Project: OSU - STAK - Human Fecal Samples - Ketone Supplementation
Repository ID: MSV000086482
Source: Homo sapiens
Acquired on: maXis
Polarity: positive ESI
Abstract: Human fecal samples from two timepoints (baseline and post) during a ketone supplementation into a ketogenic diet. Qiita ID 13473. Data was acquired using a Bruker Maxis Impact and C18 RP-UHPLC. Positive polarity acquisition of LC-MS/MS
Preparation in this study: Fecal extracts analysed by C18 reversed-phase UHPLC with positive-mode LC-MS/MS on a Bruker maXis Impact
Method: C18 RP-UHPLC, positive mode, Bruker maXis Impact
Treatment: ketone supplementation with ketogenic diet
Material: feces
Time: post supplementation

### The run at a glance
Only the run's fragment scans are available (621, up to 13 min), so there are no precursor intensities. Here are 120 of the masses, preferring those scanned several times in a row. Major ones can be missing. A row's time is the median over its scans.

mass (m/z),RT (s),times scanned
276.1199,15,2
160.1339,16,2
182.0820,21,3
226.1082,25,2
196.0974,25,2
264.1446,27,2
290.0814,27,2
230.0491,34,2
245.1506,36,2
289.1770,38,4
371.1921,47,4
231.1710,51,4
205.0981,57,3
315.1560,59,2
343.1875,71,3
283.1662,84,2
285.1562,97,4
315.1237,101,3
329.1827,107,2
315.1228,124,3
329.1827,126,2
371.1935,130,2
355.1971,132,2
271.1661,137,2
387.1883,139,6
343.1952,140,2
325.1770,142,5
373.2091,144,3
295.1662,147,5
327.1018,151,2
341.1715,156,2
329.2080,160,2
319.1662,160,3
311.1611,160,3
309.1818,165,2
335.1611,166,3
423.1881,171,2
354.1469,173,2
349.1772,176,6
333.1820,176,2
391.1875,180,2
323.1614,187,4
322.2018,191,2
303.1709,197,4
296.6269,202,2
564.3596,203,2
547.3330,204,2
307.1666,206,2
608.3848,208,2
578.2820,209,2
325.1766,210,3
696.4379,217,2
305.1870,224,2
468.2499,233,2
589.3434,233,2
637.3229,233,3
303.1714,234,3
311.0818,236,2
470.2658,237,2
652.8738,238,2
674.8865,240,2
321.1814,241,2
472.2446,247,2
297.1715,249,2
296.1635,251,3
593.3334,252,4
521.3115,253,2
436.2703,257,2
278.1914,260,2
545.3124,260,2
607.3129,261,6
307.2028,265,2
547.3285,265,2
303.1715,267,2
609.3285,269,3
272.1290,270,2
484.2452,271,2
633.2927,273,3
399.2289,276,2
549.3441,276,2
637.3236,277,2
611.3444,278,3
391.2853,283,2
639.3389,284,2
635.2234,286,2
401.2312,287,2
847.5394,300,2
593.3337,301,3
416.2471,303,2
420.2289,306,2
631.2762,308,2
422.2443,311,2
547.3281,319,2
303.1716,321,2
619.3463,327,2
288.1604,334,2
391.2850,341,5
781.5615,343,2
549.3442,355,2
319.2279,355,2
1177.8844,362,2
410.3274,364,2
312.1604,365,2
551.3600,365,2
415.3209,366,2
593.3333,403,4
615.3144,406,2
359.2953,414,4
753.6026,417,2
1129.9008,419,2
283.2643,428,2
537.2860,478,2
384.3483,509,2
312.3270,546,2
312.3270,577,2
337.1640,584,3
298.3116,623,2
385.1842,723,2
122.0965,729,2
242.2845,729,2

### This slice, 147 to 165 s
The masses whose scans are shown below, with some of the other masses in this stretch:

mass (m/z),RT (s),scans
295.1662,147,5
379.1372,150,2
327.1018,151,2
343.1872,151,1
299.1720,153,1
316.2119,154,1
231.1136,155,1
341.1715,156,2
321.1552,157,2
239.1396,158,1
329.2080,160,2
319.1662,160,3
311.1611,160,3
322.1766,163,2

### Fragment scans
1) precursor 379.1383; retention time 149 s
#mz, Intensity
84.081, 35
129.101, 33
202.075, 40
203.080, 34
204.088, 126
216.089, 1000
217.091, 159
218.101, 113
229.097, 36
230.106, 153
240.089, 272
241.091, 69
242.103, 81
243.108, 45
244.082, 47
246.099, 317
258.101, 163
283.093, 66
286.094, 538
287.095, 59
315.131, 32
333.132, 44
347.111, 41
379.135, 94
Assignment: C15H19N6O6+; most likely C15H18N6O6 as [M+H]+. No structure assigned. Estimated probability 0.89.
Assigned peaks: 216.089: C10H10N5O+; 243.108: C9H15N4O4+; 286.094: C13H12N5O3+ (loss of C2H7NO3); 333.132: C14H17N6O4+ (loss of CH2O2); 347.111: C14H15N6O5+ (loss of CH4O); 379.135: C15H19N6O6+ precursor
Candidates for C15H18N6O6 [M+H]+, with the chance of each: COC(=O)NC(C(=O)O)C(O)Cc1c(C)nc2n(C)c3nc[nH]c3c(=O)n12 (in silico), p=22%; other, p=78%

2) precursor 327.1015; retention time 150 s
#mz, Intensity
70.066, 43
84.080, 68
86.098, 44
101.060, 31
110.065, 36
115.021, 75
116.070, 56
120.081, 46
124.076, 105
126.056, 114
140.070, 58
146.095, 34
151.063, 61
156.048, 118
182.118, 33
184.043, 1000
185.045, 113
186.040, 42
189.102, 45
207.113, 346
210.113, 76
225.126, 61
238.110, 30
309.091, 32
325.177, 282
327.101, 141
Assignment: Formula candidates: C14H19N2O5S+ 0.52. If right, neutral C14H18N2O5S, [M+H]+. If C14H19N2O5S+: peaks explained: 210.113 C11H16NO3+, 207.113 C11H15N2O2+, 189.102 C11H13N2O+, 186.040 C7H8NO5+, 184.043 C8H10NO2S+, 156.048 C7H10NOS+, 140.070 C7H10NO2+, 126.056 C6H8NO2+, 124.076 C7H10NO+, 120.081 C8H10N+, 116.070 C5H10NO2+, 115.021 C5H7OS+, 86.098 C5H12N+, 84.080 C5H10N+, 70.066 C4H8N+. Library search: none.

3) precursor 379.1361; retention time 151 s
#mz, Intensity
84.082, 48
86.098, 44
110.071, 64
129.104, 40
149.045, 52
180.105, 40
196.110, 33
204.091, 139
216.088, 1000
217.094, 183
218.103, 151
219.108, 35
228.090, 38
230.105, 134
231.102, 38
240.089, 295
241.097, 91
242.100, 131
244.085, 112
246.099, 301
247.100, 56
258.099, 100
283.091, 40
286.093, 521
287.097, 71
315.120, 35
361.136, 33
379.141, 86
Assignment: C15H19N6O6+; most likely C15H18N6O6 as [M+H]+. No structure assigned. Estimated probability 0.87.
Assigned peaks: 86.098: C5H12N+; 110.071: C5H8N3+; 129.104: C6H13N2O+; 230.105: C11H12N5O+; 286.093: C13H12N5O3+ (loss of C2H7NO3); 379.141: C15H19N6O6+ precursor
Candidates for C15H18N6O6 [M+H]+, with the chance of each: COC(=O)NC(C(=O)O)C(O)Cc1c(C)nc2n(C)c3nc[nH]c3c(=O)n12 (in silico), p=22%; other, p=78%

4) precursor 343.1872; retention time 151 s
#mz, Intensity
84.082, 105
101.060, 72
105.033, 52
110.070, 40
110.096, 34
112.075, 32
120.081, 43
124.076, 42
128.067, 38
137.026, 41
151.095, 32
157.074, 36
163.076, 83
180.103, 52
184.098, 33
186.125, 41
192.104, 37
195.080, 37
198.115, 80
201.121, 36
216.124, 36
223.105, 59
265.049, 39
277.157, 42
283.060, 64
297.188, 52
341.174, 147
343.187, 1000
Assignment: Fragments with one fitting formula: 110.096 C7H12N+, 84.082 C5H10N+. Commonly read as 84.082 (lysine or pipecolate immonium), though other structures fit. Formula candidates: C16H27N2O6+ 0.21. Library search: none.

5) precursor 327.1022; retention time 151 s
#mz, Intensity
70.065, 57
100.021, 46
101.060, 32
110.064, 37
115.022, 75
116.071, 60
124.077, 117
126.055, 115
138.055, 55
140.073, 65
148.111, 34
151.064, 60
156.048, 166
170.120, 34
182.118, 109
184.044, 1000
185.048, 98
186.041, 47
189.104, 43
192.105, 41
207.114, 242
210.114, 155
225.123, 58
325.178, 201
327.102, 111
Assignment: Fragments with one fitting formula: 124.077 C7H10NO+, 116.071 C5H10NO2+, 70.065 C4H8N+. Formula candidates: C14H19N2O5S+ 0.23. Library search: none.

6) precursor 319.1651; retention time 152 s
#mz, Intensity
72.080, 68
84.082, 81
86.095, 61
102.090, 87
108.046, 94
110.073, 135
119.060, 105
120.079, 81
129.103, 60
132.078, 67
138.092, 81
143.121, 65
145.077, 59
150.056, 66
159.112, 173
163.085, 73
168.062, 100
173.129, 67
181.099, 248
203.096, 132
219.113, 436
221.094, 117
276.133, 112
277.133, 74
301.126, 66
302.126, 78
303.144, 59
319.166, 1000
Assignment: Best ion formula, uncertain: C17H23N2O4+. This scan alone may not settle the call. Estimated probability 0.59.
Assigned peaks: 72.080: C4H10N+; 84.082: C5H10N+; 119.060: C7H7N2+; 129.103: C6H13N2O+; 138.092: C8H12NO+; 145.077: C9H9N2+; 150.056: C8H8NO2+; 159.112: C7H15N2O2+; 173.129: C8H17N2O2+; 219.113: C12H15N2O2+; 221.094: C11H13N2O3+ (loss of C6H10O); 319.166: C17H23N2O4+ precursor

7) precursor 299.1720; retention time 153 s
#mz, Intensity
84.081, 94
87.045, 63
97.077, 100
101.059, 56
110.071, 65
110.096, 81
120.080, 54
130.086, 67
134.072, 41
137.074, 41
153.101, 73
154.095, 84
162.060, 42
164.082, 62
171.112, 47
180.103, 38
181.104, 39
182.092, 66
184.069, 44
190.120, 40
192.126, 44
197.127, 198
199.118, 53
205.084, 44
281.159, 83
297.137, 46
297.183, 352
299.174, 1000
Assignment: Fragments with one fitting formula: 97.077 C5H9N2+, 87.045 C4H7O2+, 84.081 C5H10N+. Commonly read as 84.081 (lysine or pipecolate immonium), though other structures fit. Formula: undetermined. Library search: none.

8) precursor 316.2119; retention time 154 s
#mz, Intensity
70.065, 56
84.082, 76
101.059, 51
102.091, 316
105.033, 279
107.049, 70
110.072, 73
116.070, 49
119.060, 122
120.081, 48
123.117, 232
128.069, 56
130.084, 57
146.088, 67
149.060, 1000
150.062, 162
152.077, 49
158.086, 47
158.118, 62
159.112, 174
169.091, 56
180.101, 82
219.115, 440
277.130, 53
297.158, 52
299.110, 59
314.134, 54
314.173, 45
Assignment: Best ion formula, uncertain: C16H30NO5+. The call may need more than this one scan. Estimated probability 0.71.
Assigned peaks: 70.065: C4H8N+; 84.082: C5H10N+; 101.059: C5H9O2+; 102.091: C5H12NO+; 105.033: C7H5O+; 107.049: C7H7O+; 120.081: C8H10N+; 123.117: C9H15+; 149.060: C9H9O2+; 158.118: C8H16NO2+

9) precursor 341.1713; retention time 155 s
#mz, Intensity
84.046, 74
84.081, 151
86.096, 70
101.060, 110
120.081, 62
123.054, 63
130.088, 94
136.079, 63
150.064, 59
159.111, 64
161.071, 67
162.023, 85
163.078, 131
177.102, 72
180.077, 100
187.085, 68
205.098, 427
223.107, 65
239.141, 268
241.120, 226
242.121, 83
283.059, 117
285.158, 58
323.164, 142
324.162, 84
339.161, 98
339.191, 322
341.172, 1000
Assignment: C16H25N2O6+; most likely C16H24N2O6 as [M+H]+. No structure assigned. This scan alone may not settle the call. Estimated probability 0.84.
Assigned peaks: 84.081: C5H10N+; 86.096: C5H12N+; 101.060: C5H9O2+; 120.081: C8H10N+; 161.071: C9H9N2O+; 177.102: C10H13N2O+; 205.098: C11H13N2O2+; 223.107: C11H15N2O3+; 239.141: C12H19N2O3+; 241.120: C11H17N2O4+; 341.172: C16H25N2O6+ precursor

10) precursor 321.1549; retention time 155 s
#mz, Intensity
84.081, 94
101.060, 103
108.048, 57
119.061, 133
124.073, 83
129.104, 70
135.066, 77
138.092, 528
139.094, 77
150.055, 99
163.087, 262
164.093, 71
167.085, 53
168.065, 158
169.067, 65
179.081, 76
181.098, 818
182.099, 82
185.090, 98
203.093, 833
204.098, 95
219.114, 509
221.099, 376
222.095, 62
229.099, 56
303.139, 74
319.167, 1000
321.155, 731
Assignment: Fragments with one fitting formula: 138.092 C8H12NO+, 84.081 C5H10N+. Formula: undetermined. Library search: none.

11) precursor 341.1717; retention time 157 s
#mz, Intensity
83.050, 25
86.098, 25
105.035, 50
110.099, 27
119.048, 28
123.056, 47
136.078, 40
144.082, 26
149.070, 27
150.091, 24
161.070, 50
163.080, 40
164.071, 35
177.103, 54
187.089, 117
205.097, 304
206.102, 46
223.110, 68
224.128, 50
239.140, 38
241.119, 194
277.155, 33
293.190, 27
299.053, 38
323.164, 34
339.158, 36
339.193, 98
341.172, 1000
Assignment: C16H25N2O6+; most likely C16H24N2O6 as [M+H]+. No structure assigned. Estimated probability 0.83.
Assigned peaks: 83.050: C5H7O+; 119.048: C8H7O+; 123.056: C6H7N2O+; 144.082: C10H10N+; 150.091: C9H12NO+; 161.070: C9H9N2O+; 164.071: C9H10NO2+; 177.103: C10H13N2O+; 205.097: C11H13N2O2+; 223.110: C11H15N2O3+; 224.128: C12H18NO3+; 239.140: C12H19N2O3+; 241.119: C11H17N2O4+; 277.155: C15H21N2O3+ (loss of CH2O2 + H2O); 341.172: C16H25N2O6+ precursor

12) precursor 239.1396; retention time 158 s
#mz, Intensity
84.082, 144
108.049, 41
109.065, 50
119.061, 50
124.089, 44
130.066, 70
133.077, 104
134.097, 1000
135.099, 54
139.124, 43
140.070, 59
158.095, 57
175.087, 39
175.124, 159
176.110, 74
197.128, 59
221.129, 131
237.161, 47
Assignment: Ion formula C12H19N2O3+; adduct and structure open. Estimated probability 1.00.
Assigned peaks: 84.082: C5H10N+; 109.065: C7H9O+; 119.061: C7H7N2+; 130.066: C9H8N+; 133.077: C8H9N2+; 134.097: C9H12N+; 139.124: C8H15N2+; 140.070: C7H10NO2+ (loss of C5H9NO); 175.124: C11H15N2+ (loss of CH2O2 + H2O); 197.128: C10H17N2O2+ (loss of C2H2O); 221.129: C12H17N2O2+ (loss of H2O)

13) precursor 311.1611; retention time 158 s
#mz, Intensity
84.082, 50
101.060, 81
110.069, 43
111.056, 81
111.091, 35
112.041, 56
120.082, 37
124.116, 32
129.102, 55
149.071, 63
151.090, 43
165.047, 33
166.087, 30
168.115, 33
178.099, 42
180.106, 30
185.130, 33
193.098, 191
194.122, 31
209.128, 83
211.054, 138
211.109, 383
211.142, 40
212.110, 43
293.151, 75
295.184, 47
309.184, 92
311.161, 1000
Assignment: Losses from the precursor: H2O to 293.151. Fragments with one fitting formula: 120.082 C8H10N+, 112.041 C5H6NO2+, 111.056 C5H7N2O+, 84.082 C5H10N+. Formula: undetermined. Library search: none.

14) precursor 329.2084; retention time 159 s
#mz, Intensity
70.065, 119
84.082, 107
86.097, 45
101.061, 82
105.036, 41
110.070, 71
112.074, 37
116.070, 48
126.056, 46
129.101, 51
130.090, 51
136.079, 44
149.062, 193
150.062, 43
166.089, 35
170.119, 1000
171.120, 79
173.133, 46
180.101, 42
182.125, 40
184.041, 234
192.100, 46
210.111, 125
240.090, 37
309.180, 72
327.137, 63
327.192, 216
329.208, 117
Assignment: Best ion formula, uncertain: C16H29N2O5+. Estimated probability 0.54.
Assigned peaks: 70.065: C4H8N+; 84.082: C5H10N+; 86.097: C5H12N+; 101.061: C5H9O2+; 116.070: C5H10NO2+; 126.056: C6H8NO2+; 170.119: C9H16NO2+; 173.133: C13H17+; 210.111: C11H16NO3+; 329.208: C16H29N2O5+ precursor

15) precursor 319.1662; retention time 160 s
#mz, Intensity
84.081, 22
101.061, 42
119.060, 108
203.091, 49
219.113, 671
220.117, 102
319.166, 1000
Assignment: C17H23N2O4+; most likely C17H22N2O4 as [M+H]+. No structure assigned. This scan alone may not settle the call. Estimated probability 0.70.
Assigned peaks: 101.061: C5H9O2+; 119.060: C7H7N2+; 219.113: C12H15N2O2+; 319.166: C17H23N2O4+ precursor

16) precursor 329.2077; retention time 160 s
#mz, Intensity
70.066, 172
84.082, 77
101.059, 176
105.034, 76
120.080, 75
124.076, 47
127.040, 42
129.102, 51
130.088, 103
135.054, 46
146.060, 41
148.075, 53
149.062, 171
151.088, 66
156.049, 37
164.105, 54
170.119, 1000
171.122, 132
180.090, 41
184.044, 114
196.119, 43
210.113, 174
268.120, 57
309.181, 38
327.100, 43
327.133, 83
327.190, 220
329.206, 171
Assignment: Fragments with one fitting formula: 130.088 C6H12NO2+, 70.066 C4H8N+. Commonly read as 70.066 (proline immonium), though other structures fit. Formula candidates: C16H29N2O5+ 0.25. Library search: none.

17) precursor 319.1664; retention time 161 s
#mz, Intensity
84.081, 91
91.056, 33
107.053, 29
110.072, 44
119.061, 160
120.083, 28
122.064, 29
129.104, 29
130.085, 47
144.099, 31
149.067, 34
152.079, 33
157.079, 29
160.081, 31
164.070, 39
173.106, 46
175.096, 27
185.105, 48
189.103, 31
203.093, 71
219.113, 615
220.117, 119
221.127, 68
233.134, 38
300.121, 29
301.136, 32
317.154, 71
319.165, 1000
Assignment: Best ion formula, uncertain: C17H23N2O4+. Estimated probability 0.55.
Assigned peaks: 84.081: C5H10N+; 91.056: C7H7+; 119.061: C7H7N2+; 164.070: C9H10NO2+; 175.096: C8H15O4+; 189.103: C11H13N2O+; 219.113: C12H15N2O2+; 319.165: C17H23N2O4+ precursor

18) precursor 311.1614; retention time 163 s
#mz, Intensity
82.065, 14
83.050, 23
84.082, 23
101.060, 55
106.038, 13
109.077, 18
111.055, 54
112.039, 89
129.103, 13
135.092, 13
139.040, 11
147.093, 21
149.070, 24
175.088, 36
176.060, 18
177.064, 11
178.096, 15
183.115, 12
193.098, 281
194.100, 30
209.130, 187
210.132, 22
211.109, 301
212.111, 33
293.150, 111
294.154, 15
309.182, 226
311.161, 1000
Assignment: Losses from the precursor: H2O to 293.150. Fragments with one fitting formula: 112.039 C5H6NO2+, 111.055 C5H7N2O+, 109.077 C6H9N2+, 84.082 C5H10N+. Formula: undetermined. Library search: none.

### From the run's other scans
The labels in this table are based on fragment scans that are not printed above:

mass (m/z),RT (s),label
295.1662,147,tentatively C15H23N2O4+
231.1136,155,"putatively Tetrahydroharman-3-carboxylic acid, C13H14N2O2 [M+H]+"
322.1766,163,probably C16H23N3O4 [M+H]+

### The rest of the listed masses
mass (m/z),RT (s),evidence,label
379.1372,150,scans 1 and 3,probably C15H18N6O6 [M+H]+
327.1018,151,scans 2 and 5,unknown
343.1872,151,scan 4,unknown
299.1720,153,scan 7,unknown
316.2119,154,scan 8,tentatively C16H30NO5+
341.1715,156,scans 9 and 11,probably C16H24N2O6 [M+H]+
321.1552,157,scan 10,unknown
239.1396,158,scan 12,C12H19N2O3+
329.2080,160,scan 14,tentatively C16H29N2O5+
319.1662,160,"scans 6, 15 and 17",probably C17H22N2O4 [M+H]+
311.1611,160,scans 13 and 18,unknown